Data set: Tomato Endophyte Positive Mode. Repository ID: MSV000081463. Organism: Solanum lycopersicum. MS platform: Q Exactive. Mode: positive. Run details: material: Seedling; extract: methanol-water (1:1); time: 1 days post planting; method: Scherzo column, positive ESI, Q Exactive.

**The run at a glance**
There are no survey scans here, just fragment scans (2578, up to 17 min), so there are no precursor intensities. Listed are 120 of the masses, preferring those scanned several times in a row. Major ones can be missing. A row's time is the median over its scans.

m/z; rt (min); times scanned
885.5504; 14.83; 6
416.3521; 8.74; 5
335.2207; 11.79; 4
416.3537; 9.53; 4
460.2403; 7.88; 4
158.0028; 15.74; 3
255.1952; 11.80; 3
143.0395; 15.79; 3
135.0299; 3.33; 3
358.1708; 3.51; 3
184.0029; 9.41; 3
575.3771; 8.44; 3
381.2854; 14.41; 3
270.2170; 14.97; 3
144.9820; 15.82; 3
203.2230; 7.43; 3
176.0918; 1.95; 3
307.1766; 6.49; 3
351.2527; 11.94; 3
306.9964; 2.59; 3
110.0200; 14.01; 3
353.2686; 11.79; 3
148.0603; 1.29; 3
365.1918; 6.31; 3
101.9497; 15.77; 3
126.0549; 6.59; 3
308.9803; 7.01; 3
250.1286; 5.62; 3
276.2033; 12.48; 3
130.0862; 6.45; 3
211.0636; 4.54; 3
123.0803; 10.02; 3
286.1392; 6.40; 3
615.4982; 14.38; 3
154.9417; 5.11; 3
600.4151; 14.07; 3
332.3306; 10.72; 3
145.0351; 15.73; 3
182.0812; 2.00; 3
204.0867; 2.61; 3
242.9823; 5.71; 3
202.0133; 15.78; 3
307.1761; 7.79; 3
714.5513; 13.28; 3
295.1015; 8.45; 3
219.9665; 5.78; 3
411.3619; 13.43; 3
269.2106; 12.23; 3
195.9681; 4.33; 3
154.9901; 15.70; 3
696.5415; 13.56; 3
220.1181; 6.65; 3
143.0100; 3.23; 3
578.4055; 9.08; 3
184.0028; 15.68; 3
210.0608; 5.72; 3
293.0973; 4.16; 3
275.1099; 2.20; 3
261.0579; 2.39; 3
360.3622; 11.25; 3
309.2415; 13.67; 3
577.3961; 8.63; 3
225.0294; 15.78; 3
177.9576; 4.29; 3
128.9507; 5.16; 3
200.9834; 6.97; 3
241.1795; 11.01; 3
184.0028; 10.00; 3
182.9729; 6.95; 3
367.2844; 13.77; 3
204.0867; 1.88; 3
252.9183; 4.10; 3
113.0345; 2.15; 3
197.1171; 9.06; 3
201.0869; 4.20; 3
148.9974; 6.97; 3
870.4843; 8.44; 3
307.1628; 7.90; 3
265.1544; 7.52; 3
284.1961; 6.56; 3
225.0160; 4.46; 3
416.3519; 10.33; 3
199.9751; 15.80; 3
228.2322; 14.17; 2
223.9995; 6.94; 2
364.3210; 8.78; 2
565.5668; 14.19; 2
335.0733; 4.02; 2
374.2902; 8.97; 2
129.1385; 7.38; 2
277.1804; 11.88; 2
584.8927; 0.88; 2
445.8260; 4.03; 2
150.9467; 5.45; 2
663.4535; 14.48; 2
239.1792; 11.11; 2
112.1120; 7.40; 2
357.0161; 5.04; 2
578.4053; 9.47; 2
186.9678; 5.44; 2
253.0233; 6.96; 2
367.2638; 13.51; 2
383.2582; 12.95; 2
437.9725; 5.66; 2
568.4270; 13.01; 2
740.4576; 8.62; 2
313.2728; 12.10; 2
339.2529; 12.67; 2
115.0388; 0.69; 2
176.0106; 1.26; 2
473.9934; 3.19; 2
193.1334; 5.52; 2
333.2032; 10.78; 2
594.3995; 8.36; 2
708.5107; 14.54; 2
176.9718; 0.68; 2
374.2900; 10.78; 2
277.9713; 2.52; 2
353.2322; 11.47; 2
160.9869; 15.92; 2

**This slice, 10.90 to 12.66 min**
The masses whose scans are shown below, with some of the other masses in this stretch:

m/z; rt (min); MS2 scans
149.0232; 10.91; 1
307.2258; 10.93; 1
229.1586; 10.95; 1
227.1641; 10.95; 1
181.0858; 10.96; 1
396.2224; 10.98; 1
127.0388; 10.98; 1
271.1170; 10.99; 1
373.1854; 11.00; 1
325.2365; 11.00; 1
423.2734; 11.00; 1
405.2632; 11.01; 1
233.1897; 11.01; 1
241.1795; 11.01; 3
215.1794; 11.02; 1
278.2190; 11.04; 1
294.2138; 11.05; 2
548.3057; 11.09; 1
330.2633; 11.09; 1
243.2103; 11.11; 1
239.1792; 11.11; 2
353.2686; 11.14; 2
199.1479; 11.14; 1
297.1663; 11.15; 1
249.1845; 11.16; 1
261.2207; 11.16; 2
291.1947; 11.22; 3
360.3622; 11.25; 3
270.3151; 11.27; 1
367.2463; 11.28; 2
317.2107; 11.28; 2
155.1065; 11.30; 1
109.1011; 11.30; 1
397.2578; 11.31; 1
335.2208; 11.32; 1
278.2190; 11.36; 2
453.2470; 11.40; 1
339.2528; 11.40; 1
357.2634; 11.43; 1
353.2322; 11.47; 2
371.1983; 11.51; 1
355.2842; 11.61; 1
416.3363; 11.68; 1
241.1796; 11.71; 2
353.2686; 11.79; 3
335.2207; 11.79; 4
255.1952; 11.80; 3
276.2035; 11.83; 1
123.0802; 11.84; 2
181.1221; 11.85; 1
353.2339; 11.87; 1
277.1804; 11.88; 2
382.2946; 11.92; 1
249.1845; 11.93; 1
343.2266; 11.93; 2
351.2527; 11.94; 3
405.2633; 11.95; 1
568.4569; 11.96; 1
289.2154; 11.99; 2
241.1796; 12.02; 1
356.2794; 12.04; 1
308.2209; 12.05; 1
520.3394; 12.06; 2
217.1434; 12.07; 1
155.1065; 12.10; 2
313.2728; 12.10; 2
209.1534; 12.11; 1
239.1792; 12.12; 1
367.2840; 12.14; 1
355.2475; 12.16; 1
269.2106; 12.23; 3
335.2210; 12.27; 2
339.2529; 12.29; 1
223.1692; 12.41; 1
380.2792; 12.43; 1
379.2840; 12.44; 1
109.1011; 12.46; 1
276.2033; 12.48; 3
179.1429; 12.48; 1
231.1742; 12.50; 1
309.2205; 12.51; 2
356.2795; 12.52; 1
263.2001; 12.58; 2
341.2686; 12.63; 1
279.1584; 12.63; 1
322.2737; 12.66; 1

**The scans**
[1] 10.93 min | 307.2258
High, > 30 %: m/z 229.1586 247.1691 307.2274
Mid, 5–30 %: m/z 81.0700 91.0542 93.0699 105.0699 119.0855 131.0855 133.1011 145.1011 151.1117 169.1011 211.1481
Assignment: Tentative composition C19H31O3+.
Fragment ions:
- m/z 81.0700 C6H9+
- m/z 91.0542 C7H7+
- m/z 93.0699 C7H9+
- m/z 105.0699 C8H9+
- m/z 119.0855 C9H11+
- m/z 131.0855 C10H11+
- m/z 133.1011 C10H13+
- m/z 145.1011 C11H13+
- m/z 151.1117 C10H15O+
- m/z 211.1481 C16H19+
- m/z 229.1586 C16H21O+
- m/z 247.1691 C16H23O2+
- m/z 307.2274 C19H31O3+ precursor

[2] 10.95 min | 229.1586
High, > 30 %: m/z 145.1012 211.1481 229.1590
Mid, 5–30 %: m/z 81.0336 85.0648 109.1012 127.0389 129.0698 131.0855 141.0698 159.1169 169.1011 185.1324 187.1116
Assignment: Ion formula C16H21O+; adduct and structure open.
Fragment ions:
- m/z 81.0336 C5H5O+
- m/z 85.0648 C5H9O+
- m/z 109.1012 C8H13+
- m/z 129.0698 C10H9+
- m/z 131.0855 C10H11+
- m/z 141.0698 C11H9+
- m/z 145.1012 C11H13+
- m/z 159.1169 C12H15+
- m/z 169.1011 C13H13+
- m/z 185.1324 C14H17+
- m/z 187.1116 C13H15O+
- m/z 211.1481 C16H19+
- m/z 229.1590 C16H21O+ precursor

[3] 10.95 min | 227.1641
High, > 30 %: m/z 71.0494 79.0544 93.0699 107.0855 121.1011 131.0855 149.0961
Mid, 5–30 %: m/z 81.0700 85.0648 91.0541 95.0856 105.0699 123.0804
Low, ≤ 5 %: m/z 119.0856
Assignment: Ion C13H23O3+, likely [M+H]+ of C13H22O3; structure open.
Fragment ions:
- m/z 71.0494 C4H7O+
- m/z 79.0544 C6H7+
- m/z 81.0700 C6H9+
- m/z 85.0648 C5H9O+
- m/z 91.0541 C7H7+
- m/z 93.0699 C7H9+
- m/z 95.0856 C7H11+
- m/z 105.0699 C8H9+
- m/z 107.0855 C8H11+
- m/z 119.0856 C9H11+
- m/z 121.1011 C9H13+
- m/z 123.0804 C8H11O+
- m/z 131.0855 C10H11+
- m/z 149.0961 C10H13O+

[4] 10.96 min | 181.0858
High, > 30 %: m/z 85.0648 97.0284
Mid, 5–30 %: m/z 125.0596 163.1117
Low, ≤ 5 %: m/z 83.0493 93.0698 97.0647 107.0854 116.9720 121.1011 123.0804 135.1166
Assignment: Ion formula C10H13O3+; adduct and structure open.
Fragment ions:
- m/z 85.0648 C5H9O+
- m/z 97.0284 C5H5O2+
- m/z 125.0596 C7H9O2+

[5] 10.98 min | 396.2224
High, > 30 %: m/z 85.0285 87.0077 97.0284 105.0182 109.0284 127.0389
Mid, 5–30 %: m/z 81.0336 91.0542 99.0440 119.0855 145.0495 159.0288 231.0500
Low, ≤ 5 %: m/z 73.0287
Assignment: Ion C17H34NO9+, likely [M+NH4]+ of C17H30O9; structure open. Likely class: Fatty Acyls.
Fragment ions:
- m/z 73.0287 C3H5O2+
- m/z 81.0336 C5H5O+
- m/z 85.0285 C4H5O2+
- m/z 87.0077 C3H3O3+
- m/z 91.0542 C7H7+
- m/z 97.0284 C5H5O2+
- m/z 99.0440 C5H7O2+
- m/z 105.0182 C3H5O4+
- m/z 109.0284 C6H5O2+
- m/z 119.0855 C9H11+
- m/z 127.0389 C6H7O3+
- m/z 145.0495 C6H9O4+
- m/z 159.0288 C6H7O5+
Chance of each structure for C17H30O9 [M+NH4]+:
- CCCCCCCCOC1OC(COC(=O)CC(=O)O)C(O)C(O)C1O (in silico) (0.17)
- something else (0.83)

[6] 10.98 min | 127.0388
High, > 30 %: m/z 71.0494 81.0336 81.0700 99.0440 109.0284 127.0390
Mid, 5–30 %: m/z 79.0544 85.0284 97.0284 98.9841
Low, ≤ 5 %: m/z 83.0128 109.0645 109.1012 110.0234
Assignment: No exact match. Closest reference: 3,4-dihydroxyphenylglycol, OCC(O)c1ccc(O)c(O)c1 ([M+H-H2O]+ 153.0546), shifted by -26.0157 (-C2H2). That gives C6H7O3+. The formula is firmer than the structure.
Fragment ions:
- m/z 71.0494 C4H7O+
- m/z 81.0336 C5H5O+
- m/z 83.0128 C4H3O2+
- m/z 85.0284 C4H5O2+
- m/z 97.0284 C5H5O2+
- m/z 99.0440 C5H7O2+
- m/z 109.0284 C6H5O2+
- m/z 127.0390 C6H7O3+ precursor

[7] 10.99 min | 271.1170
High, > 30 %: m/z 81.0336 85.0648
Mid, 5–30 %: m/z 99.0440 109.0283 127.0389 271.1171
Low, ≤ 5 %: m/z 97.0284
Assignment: Ion formula C13H19O6+; adduct and structure open.
Fragment ions:
- m/z 81.0336 C5H5O+
- m/z 85.0648 C5H9O+
- m/z 97.0284 C5H5O2+
- m/z 99.0440 C5H7O2+
- m/z 109.0283 C6H5O2+
- m/z 127.0389 C6H7O3+
- m/z 271.1171 C13H19O6+ precursor

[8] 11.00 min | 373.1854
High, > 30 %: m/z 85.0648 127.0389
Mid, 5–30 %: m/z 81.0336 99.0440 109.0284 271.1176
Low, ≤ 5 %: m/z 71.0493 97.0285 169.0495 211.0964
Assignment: Ion formula C18H29O8+; adduct and structure open.
Fragment ions:
- m/z 81.0336 C5H5O+
- m/z 85.0648 C5H9O+
- m/z 99.0440 C5H7O2+
- m/z 109.0284 C6H5O2+
- m/z 127.0389 C6H7O3+
- m/z 271.1176 C13H19O6+

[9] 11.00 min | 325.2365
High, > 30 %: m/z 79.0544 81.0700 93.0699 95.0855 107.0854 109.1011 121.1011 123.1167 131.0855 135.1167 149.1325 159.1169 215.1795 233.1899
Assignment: Ion formula C19H33O4+; adduct and structure open.
Fragment ions:
- m/z 79.0544 C6H7+
- m/z 81.0700 C6H9+
- m/z 93.0699 C7H9+
- m/z 95.0855 C7H11+
- m/z 107.0854 C8H11+
- m/z 109.1011 C8H13+
- m/z 121.1011 C9H13+
- m/z 123.1167 C9H15+
- m/z 131.0855 C10H11+
- m/z 135.1167 C10H15+
- m/z 149.1325 C11H17+
- m/z 159.1169 C12H15+
- m/z 215.1795 C16H23+
- m/z 233.1899 C16H25O+

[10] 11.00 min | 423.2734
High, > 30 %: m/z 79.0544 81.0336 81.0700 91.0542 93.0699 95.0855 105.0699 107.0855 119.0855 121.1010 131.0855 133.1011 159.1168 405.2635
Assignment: Ion formula C24H39O6+; adduct and structure open.
Fragment ions:
- m/z 79.0544 C6H7+
- m/z 81.0336 C5H5O+
- m/z 81.0700 C6H9+
- m/z 91.0542 C7H7+
- m/z 93.0699 C7H9+
- m/z 95.0855 C7H11+
- m/z 105.0699 C8H9+
- m/z 107.0855 C8H11+
- m/z 119.0855 C9H11+
- m/z 121.1010 C9H13+
- m/z 131.0855 C10H11+
- m/z 133.1011 C10H13+
- m/z 159.1168 C12H15+
- m/z 405.2635 C24H37O5+

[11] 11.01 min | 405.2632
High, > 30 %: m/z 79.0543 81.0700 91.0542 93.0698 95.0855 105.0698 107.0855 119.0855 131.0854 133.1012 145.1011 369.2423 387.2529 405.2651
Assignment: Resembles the [M+H]+ spectrum of Bufalin (CC12CCC(O)CC1CCC1C2CCC2(C)C(c3ccc(=O)oc3)CCC12O, m/z 387.2530); the precursor differs by +H2O. Ion formula C24H37O5+. Likely change: water added: a hydrated form, or a less dehydrated ion of the same compound. The link is tentative.
Fragment ions:
- m/z 79.0543 C6H7+
- m/z 81.0700 C6H9+
- m/z 91.0542 C7H7+
- m/z 93.0698 C7H9+
- m/z 95.0855 C7H11+
- m/z 105.0698 C8H9+
- m/z 107.0855 C8H11+
- m/z 119.0855 C9H11+
- m/z 131.0854 C10H11+
- m/z 133.1012 C10H13+
- m/z 145.1011 C11H13+
- m/z 369.2423 C24H33O3+
- m/z 387.2529 C24H35O4+
- m/z 405.2651 C24H37O5+ precursor

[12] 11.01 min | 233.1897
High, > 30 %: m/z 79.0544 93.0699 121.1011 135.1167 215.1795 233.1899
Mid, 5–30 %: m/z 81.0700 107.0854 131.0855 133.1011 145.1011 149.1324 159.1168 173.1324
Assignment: Ion formula C16H25O+; adduct and structure open.
Fragment ions:
- m/z 79.0544 C6H7+
- m/z 81.0700 C6H9+
- m/z 93.0699 C7H9+
- m/z 107.0854 C8H11+
- m/z 121.1011 C9H13+
- m/z 131.0855 C10H11+
- m/z 133.1011 C10H13+
- m/z 135.1167 C10H15+
- m/z 145.1011 C11H13+
- m/z 149.1324 C11H17+
- m/z 159.1168 C12H15+
- m/z 173.1324 C13H17+
- m/z 215.1795 C16H23+
- m/z 233.1899 C16H25O+ precursor

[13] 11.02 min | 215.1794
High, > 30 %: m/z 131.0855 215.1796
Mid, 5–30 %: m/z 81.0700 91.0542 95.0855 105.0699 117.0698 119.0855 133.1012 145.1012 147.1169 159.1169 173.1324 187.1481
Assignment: Ion formula C16H23+; adduct and structure open.
Fragment ions:
- m/z 81.0700 C6H9+
- m/z 91.0542 C7H7+
- m/z 95.0855 C7H11+
- m/z 105.0699 C8H9+
- m/z 117.0698 C9H9+
- m/z 119.0855 C9H11+
- m/z 131.0855 C10H11+
- m/z 133.1012 C10H13+
- m/z 145.1012 C11H13+
- m/z 147.1169 C11H15+
- m/z 159.1169 C12H15+
- m/z 173.1324 C13H17+
- m/z 187.1481 C14H19+
- m/z 215.1796 C16H23+ precursor

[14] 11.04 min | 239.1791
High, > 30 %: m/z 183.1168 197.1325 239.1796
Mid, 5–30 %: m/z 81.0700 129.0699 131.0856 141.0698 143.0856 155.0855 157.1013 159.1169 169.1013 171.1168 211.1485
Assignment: Ion formula C18H23+; adduct and structure open.
Fragment ions:
- m/z 81.0700 C6H9+
- m/z 129.0699 C10H9+
- m/z 131.0856 C10H11+
- m/z 141.0698 C11H9+
- m/z 143.0856 C11H11+
- m/z 155.0855 C12H11+
- m/z 157.1013 C12H13+
- m/z 159.1169 C12H15+
- m/z 169.1013 C13H13+
- m/z 171.1168 C13H15+
- m/z 183.1168 C14H15+
- m/z 197.1325 C15H17+
- m/z 211.1485 C16H19+
- m/z 239.1796 C18H23+ precursor

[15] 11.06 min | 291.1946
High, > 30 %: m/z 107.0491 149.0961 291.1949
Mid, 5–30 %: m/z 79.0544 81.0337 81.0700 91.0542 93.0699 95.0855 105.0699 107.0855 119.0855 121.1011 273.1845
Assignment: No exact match. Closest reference: FA 18:3;O ([M+H-H2O]+ 277.2162), shifted by +13.9793 (+O -H2). That gives C18H27O3+. Suggests CH2 oxidized to a carbonyl. Treat the relationship as a lead only.
Fragment ions:
- m/z 79.0544 C6H7+
- m/z 81.0337 C5H5O+
- m/z 81.0700 C6H9+
- m/z 91.0542 C7H7+
- m/z 93.0699 C7H9+
- m/z 95.0855 C7H11+
- m/z 105.0699 C8H9+
- m/z 107.0491 C7H7O+
- m/z 107.0855 C8H11+
- m/z 119.0855 C9H11+
- m/z 121.1011 C9H13+
- m/z 149.0961 C10H13O+
- m/z 273.1845 C18H25O2+
- m/z 291.1949 C18H27O3+ precursor

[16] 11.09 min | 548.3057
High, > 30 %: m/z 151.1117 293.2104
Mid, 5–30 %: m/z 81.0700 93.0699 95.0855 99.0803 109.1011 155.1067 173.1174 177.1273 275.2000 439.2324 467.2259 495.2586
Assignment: Ion C26H46NO11+, likely [M+NH4]+ of C26H42O11; structure open.
Fragment ions:
- m/z 81.0700 C6H9+
- m/z 93.0699 C7H9+
- m/z 95.0855 C7H11+
- m/z 99.0803 C6H11O+
- m/z 109.1011 C8H13+
- m/z 151.1117 C10H15O+
- m/z 155.1067 C9H15O2+
- m/z 173.1174 C9H17O3+
- m/z 177.1273 C12H17O+
- m/z 275.2000 C18H27O2+
- m/z 293.2104 C18H29O3+
- m/z 439.2324 C23H35O8+
- m/z 467.2259 C24H35O9+
- m/z 495.2586 C26H39O9+

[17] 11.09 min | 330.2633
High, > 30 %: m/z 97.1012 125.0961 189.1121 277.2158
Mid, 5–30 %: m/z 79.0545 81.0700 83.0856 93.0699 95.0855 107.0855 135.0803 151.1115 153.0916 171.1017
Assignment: Ion formula C18H36NO4+; adduct and structure open. Likely class: Fatty Acyls.
Fragment ions:
- m/z 79.0545 C6H7+
- m/z 81.0700 C6H9+
- m/z 83.0856 C6H11+
- m/z 93.0699 C7H9+
- m/z 95.0855 C7H11+
- m/z 97.1012 C7H13+
- m/z 107.0855 C8H11+
- m/z 125.0961 C8H13O+
- m/z 135.0803 C9H11O+
- m/z 151.1115 C10H15O+
- m/z 153.0916 C9H13O2+
- m/z 171.1017 C9H15O3+
- m/z 189.1121 C9H17O4+
- m/z 277.2158 C18H29O2+

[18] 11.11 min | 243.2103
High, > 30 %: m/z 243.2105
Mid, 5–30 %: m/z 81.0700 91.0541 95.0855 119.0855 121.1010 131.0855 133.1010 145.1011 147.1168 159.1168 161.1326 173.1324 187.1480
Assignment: Ion formula C18H27+; adduct and structure open.
Fragment ions:
- m/z 81.0700 C6H9+
- m/z 91.0541 C7H7+
- m/z 95.0855 C7H11+
- m/z 119.0855 C9H11+
- m/z 121.1010 C9H13+
- m/z 131.0855 C10H11+
- m/z 133.1010 C10H13+
- m/z 145.1011 C11H13+
- m/z 147.1168 C11H15+
- m/z 159.1168 C12H15+
- m/z 161.1326 C12H17+
- m/z 173.1324 C13H17+
- m/z 187.1480 C14H19+
- m/z 243.2105 C18H27+ precursor

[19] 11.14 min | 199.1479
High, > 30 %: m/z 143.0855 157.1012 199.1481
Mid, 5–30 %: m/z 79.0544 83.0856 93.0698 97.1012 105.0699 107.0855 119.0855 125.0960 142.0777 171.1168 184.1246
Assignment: Ion formula C15H19+; adduct and structure open.
Fragment ions:
- m/z 79.0544 C6H7+
- m/z 83.0856 C6H11+
- m/z 93.0698 C7H9+
- m/z 97.1012 C7H13+
- m/z 105.0699 C8H9+
- m/z 107.0855 C8H11+
- m/z 119.0855 C9H11+
- m/z 142.0777 C11H10+•
- m/z 143.0855 C11H11+
- m/z 157.1012 C12H13+
- m/z 171.1168 C13H15+
- m/z 184.1246 C14H16+•
- m/z 199.1481 C15H19+ precursor

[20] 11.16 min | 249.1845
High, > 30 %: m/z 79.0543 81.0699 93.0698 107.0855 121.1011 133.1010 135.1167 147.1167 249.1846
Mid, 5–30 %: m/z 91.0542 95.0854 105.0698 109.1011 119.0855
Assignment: Ion formula C16H25O2+; adduct and structure open.
Fragment ions:
- m/z 79.0543 C6H7+
- m/z 81.0699 C6H9+
- m/z 91.0542 C7H7+
- m/z 93.0698 C7H9+
- m/z 95.0854 C7H11+
- m/z 105.0698 C8H9+
- m/z 107.0855 C8H11+
- m/z 109.1011 C8H13+
- m/z 119.0855 C9H11+
- m/z 121.1011 C9H13+
- m/z 133.1010 C10H13+
- m/z 135.1167 C10H15+
- m/z 147.1167 C11H15+
- m/z 249.1846 C16H25O2+ precursor

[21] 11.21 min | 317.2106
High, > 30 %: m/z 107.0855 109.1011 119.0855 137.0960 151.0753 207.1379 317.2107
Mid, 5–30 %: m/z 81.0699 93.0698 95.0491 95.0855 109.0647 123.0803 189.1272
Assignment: Ion C20H29O3+, likely [M+H]+ of C20H28O3; structure open.
Fragment ions:
- m/z 81.0699 C6H9+
- m/z 93.0698 C7H9+
- m/z 95.0491 C6H7O+
- m/z 95.0855 C7H11+
- m/z 107.0855 C8H11+
- m/z 109.0647 C7H9O+
- m/z 109.1011 C8H13+
- m/z 119.0855 C9H11+
- m/z 123.0803 C8H11O+
- m/z 137.0960 C9H13O+
- m/z 151.0753 C9H11O2+
- m/z 189.1272 C13H17O+
- m/z 207.1379 C13H19O2+
- m/z 317.2107 C20H29O3+ precursor
Chance of each structure for C20H28O3 [M+H]+:
- hydroxyretinoate, CC(C=CC1=C(C)C(O)CCC1(C)C)=CC=CC(C)=CC(=O)O (0.18)
- CC(C=CC1=C(C)C(=O)C(O)CC1(C)C)=CC=CC(C)=CCO (0.07)
- CC(C=CC=C(C)C=CC(=O)C1(C)CC(O)CC1(C)C)=CC=O (0.05)
- CC(C=CC=C(C)C=CC12OC1(C)CC(O)CC2(C)C)=CC=O (in silico) (0.03)
- something else (0.67)

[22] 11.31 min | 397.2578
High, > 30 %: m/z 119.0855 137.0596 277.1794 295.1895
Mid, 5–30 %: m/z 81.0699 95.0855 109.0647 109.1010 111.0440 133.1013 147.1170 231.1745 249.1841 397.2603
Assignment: Ion formula C22H37O6+; adduct and structure open.
Fragment ions:
- m/z 81.0699 C6H9+
- m/z 95.0855 C7H11+
- m/z 109.0647 C7H9O+
- m/z 109.1010 C8H13+
- m/z 111.0440 C6H7O2+
- m/z 119.0855 C9H11+
- m/z 133.1013 C10H13+
- m/z 137.0596 C8H9O2+
- m/z 147.1170 C11H15+
- m/z 231.1745 C16H23O+
- m/z 249.1841 C16H25O2+
- m/z 277.1794 C17H25O3+
- m/z 295.1895 C17H27O4+
- m/z 397.2603 C22H37O6+ precursor

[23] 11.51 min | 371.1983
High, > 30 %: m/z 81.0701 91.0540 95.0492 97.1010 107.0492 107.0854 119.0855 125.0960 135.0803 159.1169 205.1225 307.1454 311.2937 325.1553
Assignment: Small ions: 159.1169 C12H15+, 125.0960 C8H13O+, 119.0855 C9H11+, 107.0854 C8H11+, 107.0492 C7H7O+, 97.1010 C7H13+, 95.0492 C6H7O+, 91.0540 C7H7+, 81.0701 C6H9+. Formula candidates: C19H32O5P+, score 0.08.

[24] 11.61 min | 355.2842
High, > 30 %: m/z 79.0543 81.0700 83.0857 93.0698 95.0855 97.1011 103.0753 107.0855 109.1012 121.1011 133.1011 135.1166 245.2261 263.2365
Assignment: Ion C21H39O4+, likely [M+H]+ of C21H38O4; structure open. Likely class: Fatty Acyls.
Fragment ions:
- m/z 79.0543 C6H7+
- m/z 81.0700 C6H9+
- m/z 83.0857 C6H11+
- m/z 93.0698 C7H9+
- m/z 95.0855 C7H11+
- m/z 97.1011 C7H13+
- m/z 103.0753 C5H11O2+
- m/z 107.0855 C8H11+
- m/z 109.1012 C8H13+
- m/z 121.1011 C9H13+
- m/z 133.1011 C10H13+
- m/z 135.1166 C10H15+
- m/z 245.2261 C18H29+
- m/z 263.2365 C18H31O+

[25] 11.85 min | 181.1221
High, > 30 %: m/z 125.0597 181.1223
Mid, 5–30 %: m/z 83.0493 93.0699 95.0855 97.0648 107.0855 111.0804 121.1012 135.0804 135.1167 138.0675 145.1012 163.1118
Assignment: Ion C11H17O2+, likely [M+H]+ of C11H16O2; structure open.
Fragment ions:
- m/z 83.0493 C5H7O+
- m/z 93.0699 C7H9+
- m/z 95.0855 C7H11+
- m/z 97.0648 C6H9O+
- m/z 107.0855 C8H11+
- m/z 111.0804 C7H11O+
- m/z 121.1012 C9H13+
- m/z 125.0597 C7H9O2+
- m/z 135.0804 C9H11O+
- m/z 135.1167 C10H15+
- m/z 145.1012 C11H13+
- m/z 163.1118 C11H15O+
- m/z 181.1223 C11H17O2+ precursor

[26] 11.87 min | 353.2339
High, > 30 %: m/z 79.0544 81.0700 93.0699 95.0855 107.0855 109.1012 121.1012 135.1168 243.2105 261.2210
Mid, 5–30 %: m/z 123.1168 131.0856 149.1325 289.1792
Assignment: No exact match. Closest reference: Protolichesterinic acid, C=C1C(=O)OC(CCCCCCCCCCCCC)C1C(=O)O ([M+H]+ 325.2373), shifted by +27.9949 (+CO). Formula C20H32O5, [M+H]+. The link is tentative.
Fragment ions:
- m/z 79.0544 C6H7+
- m/z 81.0700 C6H9+
- m/z 93.0699 C7H9+
- m/z 95.0855 C7H11+
- m/z 107.0855 C8H11+
- m/z 109.1012 C8H13+
- m/z 121.1012 C9H13+
- m/z 131.0856 C10H11+
- m/z 135.1168 C10H15+
- m/z 149.1325 C11H17+
- m/z 243.2105 C18H27+
- m/z 261.2210 C18H29O+

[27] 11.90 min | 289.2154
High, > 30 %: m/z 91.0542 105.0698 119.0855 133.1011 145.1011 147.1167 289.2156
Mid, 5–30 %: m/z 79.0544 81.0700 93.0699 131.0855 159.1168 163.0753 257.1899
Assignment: Ion formula C19H29O2+; adduct and structure open.
Fragment ions:
- m/z 79.0544 C6H7+
- m/z 81.0700 C6H9+
- m/z 91.0542 C7H7+
- m/z 93.0699 C7H9+
- m/z 105.0698 C8H9+
- m/z 119.0855 C9H11+
- m/z 131.0855 C10H11+
- m/z 133.1011 C10H13+
- m/z 145.1011 C11H13+
- m/z 147.1167 C11H15+
- m/z 159.1168 C12H15+
- m/z 163.0753 C10H11O2+
- m/z 257.1899 C18H25O+
- m/z 289.2156 C19H29O2+ precursor

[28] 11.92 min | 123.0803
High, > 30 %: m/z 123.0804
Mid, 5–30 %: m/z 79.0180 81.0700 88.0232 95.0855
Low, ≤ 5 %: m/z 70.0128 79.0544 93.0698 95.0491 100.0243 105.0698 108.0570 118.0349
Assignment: Ion C8H11O+, likely [M+H]+ of C8H10O; structure open.
Fragment ions:
- m/z 79.0180 C5H3O+
- m/z 79.0544 C6H7+
- m/z 81.0700 C6H9+
- m/z 93.0698 C7H9+
- m/z 95.0491 C6H7O+
- m/z 95.0855 C7H11+
- m/z 105.0698 C8H9+
- m/z 123.0804 C8H11O+ precursor
Chance of each structure for C8H10O [M+H]+:
- 4-Ethylphenol, CCc1ccc(O)cc1 (0.13)
- 1-Phenylethanol, CC(O)c1ccccc1 (0.05)
- 2-Methylbenzyl alcohol, Cc1ccccc1CO (0.04)
- 2,6-Xylenol, Cc1cccc(C)c1O (0.03)
- something else (0.75)

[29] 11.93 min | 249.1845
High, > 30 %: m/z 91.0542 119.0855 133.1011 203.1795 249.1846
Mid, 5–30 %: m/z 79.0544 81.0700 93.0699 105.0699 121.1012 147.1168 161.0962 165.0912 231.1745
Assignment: Ion formula C16H25O2+; adduct and structure open.
Fragment ions:
- m/z 79.0544 C6H7+
- m/z 81.0700 C6H9+
- m/z 91.0542 C7H7+
- m/z 93.0699 C7H9+
- m/z 105.0699 C8H9+
- m/z 119.0855 C9H11+
- m/z 121.1012 C9H13+
- m/z 133.1011 C10H13+
- m/z 147.1168 C11H15+
- m/z 161.0962 C11H13O+
- m/z 165.0912 C10H13O2+
- m/z 203.1795 C15H23+
- m/z 231.1745 C16H23O+
- m/z 249.1846 C16H25O2+ precursor

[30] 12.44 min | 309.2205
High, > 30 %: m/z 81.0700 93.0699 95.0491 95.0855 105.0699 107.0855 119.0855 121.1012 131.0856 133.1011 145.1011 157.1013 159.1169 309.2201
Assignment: Ion formula C22H29O+; adduct and structure open.
Fragment ions:
- m/z 81.0700 C6H9+
- m/z 93.0699 C7H9+
- m/z 95.0491 C6H7O+
- m/z 95.0855 C7H11+
- m/z 105.0699 C8H9+
- m/z 107.0855 C8H11+
- m/z 119.0855 C9H11+
- m/z 121.1012 C9H13+
- m/z 131.0856 C10H11+
- m/z 133.1011 C10H13+
- m/z 145.1011 C11H13+
- m/z 157.1013 C12H13+
- m/z 159.1169 C12H15+
- m/z 309.2201 C22H29O+ precursor

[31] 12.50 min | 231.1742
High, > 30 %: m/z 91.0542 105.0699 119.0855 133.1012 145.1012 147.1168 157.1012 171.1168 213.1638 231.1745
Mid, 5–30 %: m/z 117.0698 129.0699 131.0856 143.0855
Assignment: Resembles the [M+H-2H2O]+ spectrum of 5-hydroxyculmorin (CC1(C)C(O)CCC2(C)C3C(O)CC2(C)C(O)C31, m/z 219.1743); the precursor differs by +C. That gives C16H23O+. The link is tentative.
Fragment ions:
- m/z 91.0542 C7H7+
- m/z 105.0699 C8H9+
- m/z 117.0698 C9H9+
- m/z 119.0855 C9H11+
- m/z 129.0699 C10H9+
- m/z 131.0856 C10H11+
- m/z 133.1012 C10H13+
- m/z 143.0855 C11H11+
- m/z 145.1012 C11H13+
- m/z 147.1168 C11H15+
- m/z 157.1012 C12H13+
- m/z 171.1168 C13H15+
- m/z 213.1638 C16H21+
- m/z 231.1745 C16H23O+ precursor

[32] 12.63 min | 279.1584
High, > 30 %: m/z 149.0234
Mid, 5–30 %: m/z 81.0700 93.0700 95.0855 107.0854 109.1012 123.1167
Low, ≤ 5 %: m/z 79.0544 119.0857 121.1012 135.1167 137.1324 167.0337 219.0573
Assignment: Tentative: Dibutyl phthalate (C16H22O4, [M+H]+), CCCCOC(=O)c1ccccc1C(=O)OCCCC, or a close isomer. (Benzenoids > Benzene and substituted derivatives).
Fragment ions:
- m/z 81.0700 C6H9+
- m/z 93.0700 C7H9+
- m/z 95.0855 C7H11+
- m/z 109.1012 C8H13+
- m/z 119.0857 C9H11+
- m/z 121.1012 C9H13+
- m/z 123.1167 C9H15+
- m/z 135.1167 C10H15+
- m/z 137.1324 C10H17+
- m/z 149.0234 C8H5O3+
- m/z 167.0337 C8H7O4+

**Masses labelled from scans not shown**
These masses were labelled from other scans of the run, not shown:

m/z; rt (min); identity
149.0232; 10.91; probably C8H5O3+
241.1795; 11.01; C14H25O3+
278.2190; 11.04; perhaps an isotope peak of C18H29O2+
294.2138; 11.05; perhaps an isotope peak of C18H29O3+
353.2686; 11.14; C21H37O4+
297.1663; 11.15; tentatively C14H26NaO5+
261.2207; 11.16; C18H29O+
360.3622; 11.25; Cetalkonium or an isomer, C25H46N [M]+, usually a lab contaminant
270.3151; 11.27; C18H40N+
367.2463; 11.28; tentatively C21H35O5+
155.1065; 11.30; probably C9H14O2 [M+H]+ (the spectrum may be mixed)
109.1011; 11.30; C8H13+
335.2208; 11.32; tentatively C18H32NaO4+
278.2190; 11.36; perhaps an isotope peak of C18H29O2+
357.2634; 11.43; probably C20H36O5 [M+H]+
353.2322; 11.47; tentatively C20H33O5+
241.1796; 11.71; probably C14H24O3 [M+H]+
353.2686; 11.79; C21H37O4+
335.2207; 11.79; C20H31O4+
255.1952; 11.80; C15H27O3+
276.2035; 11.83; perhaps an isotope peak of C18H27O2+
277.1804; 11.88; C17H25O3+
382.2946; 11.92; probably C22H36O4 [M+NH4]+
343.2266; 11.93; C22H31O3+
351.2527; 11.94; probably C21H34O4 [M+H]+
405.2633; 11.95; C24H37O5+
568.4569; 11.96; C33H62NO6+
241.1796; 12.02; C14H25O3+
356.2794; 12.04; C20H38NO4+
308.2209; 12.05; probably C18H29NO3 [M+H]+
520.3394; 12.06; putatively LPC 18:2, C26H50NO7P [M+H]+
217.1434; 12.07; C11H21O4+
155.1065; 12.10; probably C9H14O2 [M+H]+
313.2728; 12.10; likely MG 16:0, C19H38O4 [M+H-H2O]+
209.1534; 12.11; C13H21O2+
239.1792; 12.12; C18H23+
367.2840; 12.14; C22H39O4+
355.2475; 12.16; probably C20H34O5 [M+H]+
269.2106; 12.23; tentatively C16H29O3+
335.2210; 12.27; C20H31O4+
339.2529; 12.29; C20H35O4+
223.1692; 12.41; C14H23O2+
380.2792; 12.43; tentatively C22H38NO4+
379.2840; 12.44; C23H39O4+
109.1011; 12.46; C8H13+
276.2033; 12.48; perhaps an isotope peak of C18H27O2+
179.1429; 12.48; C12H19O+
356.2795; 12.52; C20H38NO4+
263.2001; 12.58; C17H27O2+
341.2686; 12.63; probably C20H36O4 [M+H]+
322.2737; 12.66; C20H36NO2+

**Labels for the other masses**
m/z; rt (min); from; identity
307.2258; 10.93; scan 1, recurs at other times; tentatively C19H31O3+ (perhaps background, or a peak's tail)
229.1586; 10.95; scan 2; C16H21O+
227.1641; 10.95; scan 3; probably C13H22O3 [M+H]+
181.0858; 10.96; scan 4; C10H13O3+
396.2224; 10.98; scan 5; probably C17H30O9 [M+NH4]+
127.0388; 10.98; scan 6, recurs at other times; C6H7O3+ (perhaps background, or a peak's tail)
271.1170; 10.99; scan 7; C13H19O6+
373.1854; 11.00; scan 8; C18H29O8+
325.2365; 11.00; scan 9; C19H33O4+
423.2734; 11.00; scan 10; C24H39O6+
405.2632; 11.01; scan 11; C24H37O5+
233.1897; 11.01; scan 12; C16H25O+
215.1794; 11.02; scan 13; C16H23+
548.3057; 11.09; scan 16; probably C26H42O11 [M+NH4]+
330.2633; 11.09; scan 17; C18H36NO4+
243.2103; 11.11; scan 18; C18H27+
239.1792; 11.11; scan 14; C18H23+
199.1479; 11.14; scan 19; C15H19+
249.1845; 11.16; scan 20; C16H25O2+
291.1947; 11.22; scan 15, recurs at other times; C18H27O3+ (perhaps background, or a peak's tail)
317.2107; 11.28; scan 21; probably C20H28O3 [M+H]+
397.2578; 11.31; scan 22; C22H37O6+
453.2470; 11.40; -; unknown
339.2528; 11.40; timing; probably [M+H-H2O]+ of the molecule that gives 357.2634 (C20H36O5)
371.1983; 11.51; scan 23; unknown
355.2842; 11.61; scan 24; probably C21H38O4 [M+H]+
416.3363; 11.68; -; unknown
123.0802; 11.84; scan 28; probably C8H10O [M+H]+
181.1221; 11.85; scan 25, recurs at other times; probably C11H16O2 [M+H]+ (perhaps background, or a peak's tail)
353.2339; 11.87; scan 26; probably C20H32O5 [M+H]+
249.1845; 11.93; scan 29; C16H25O2+
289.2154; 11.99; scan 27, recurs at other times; C19H29O2+ (perhaps background, or a peak's tail)
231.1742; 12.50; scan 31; C16H23O+
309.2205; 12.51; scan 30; C22H29O+
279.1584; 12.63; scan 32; tentatively Dibutyl phthalate or an isomer, C16H22O4 [M+H]+, usually a lab contaminant

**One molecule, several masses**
- At 11.43 min, 2 masses probably come from one molecule, C20H36O5: 357.2634 [M+H]+ and 339.2528 [M+H-H2O]+.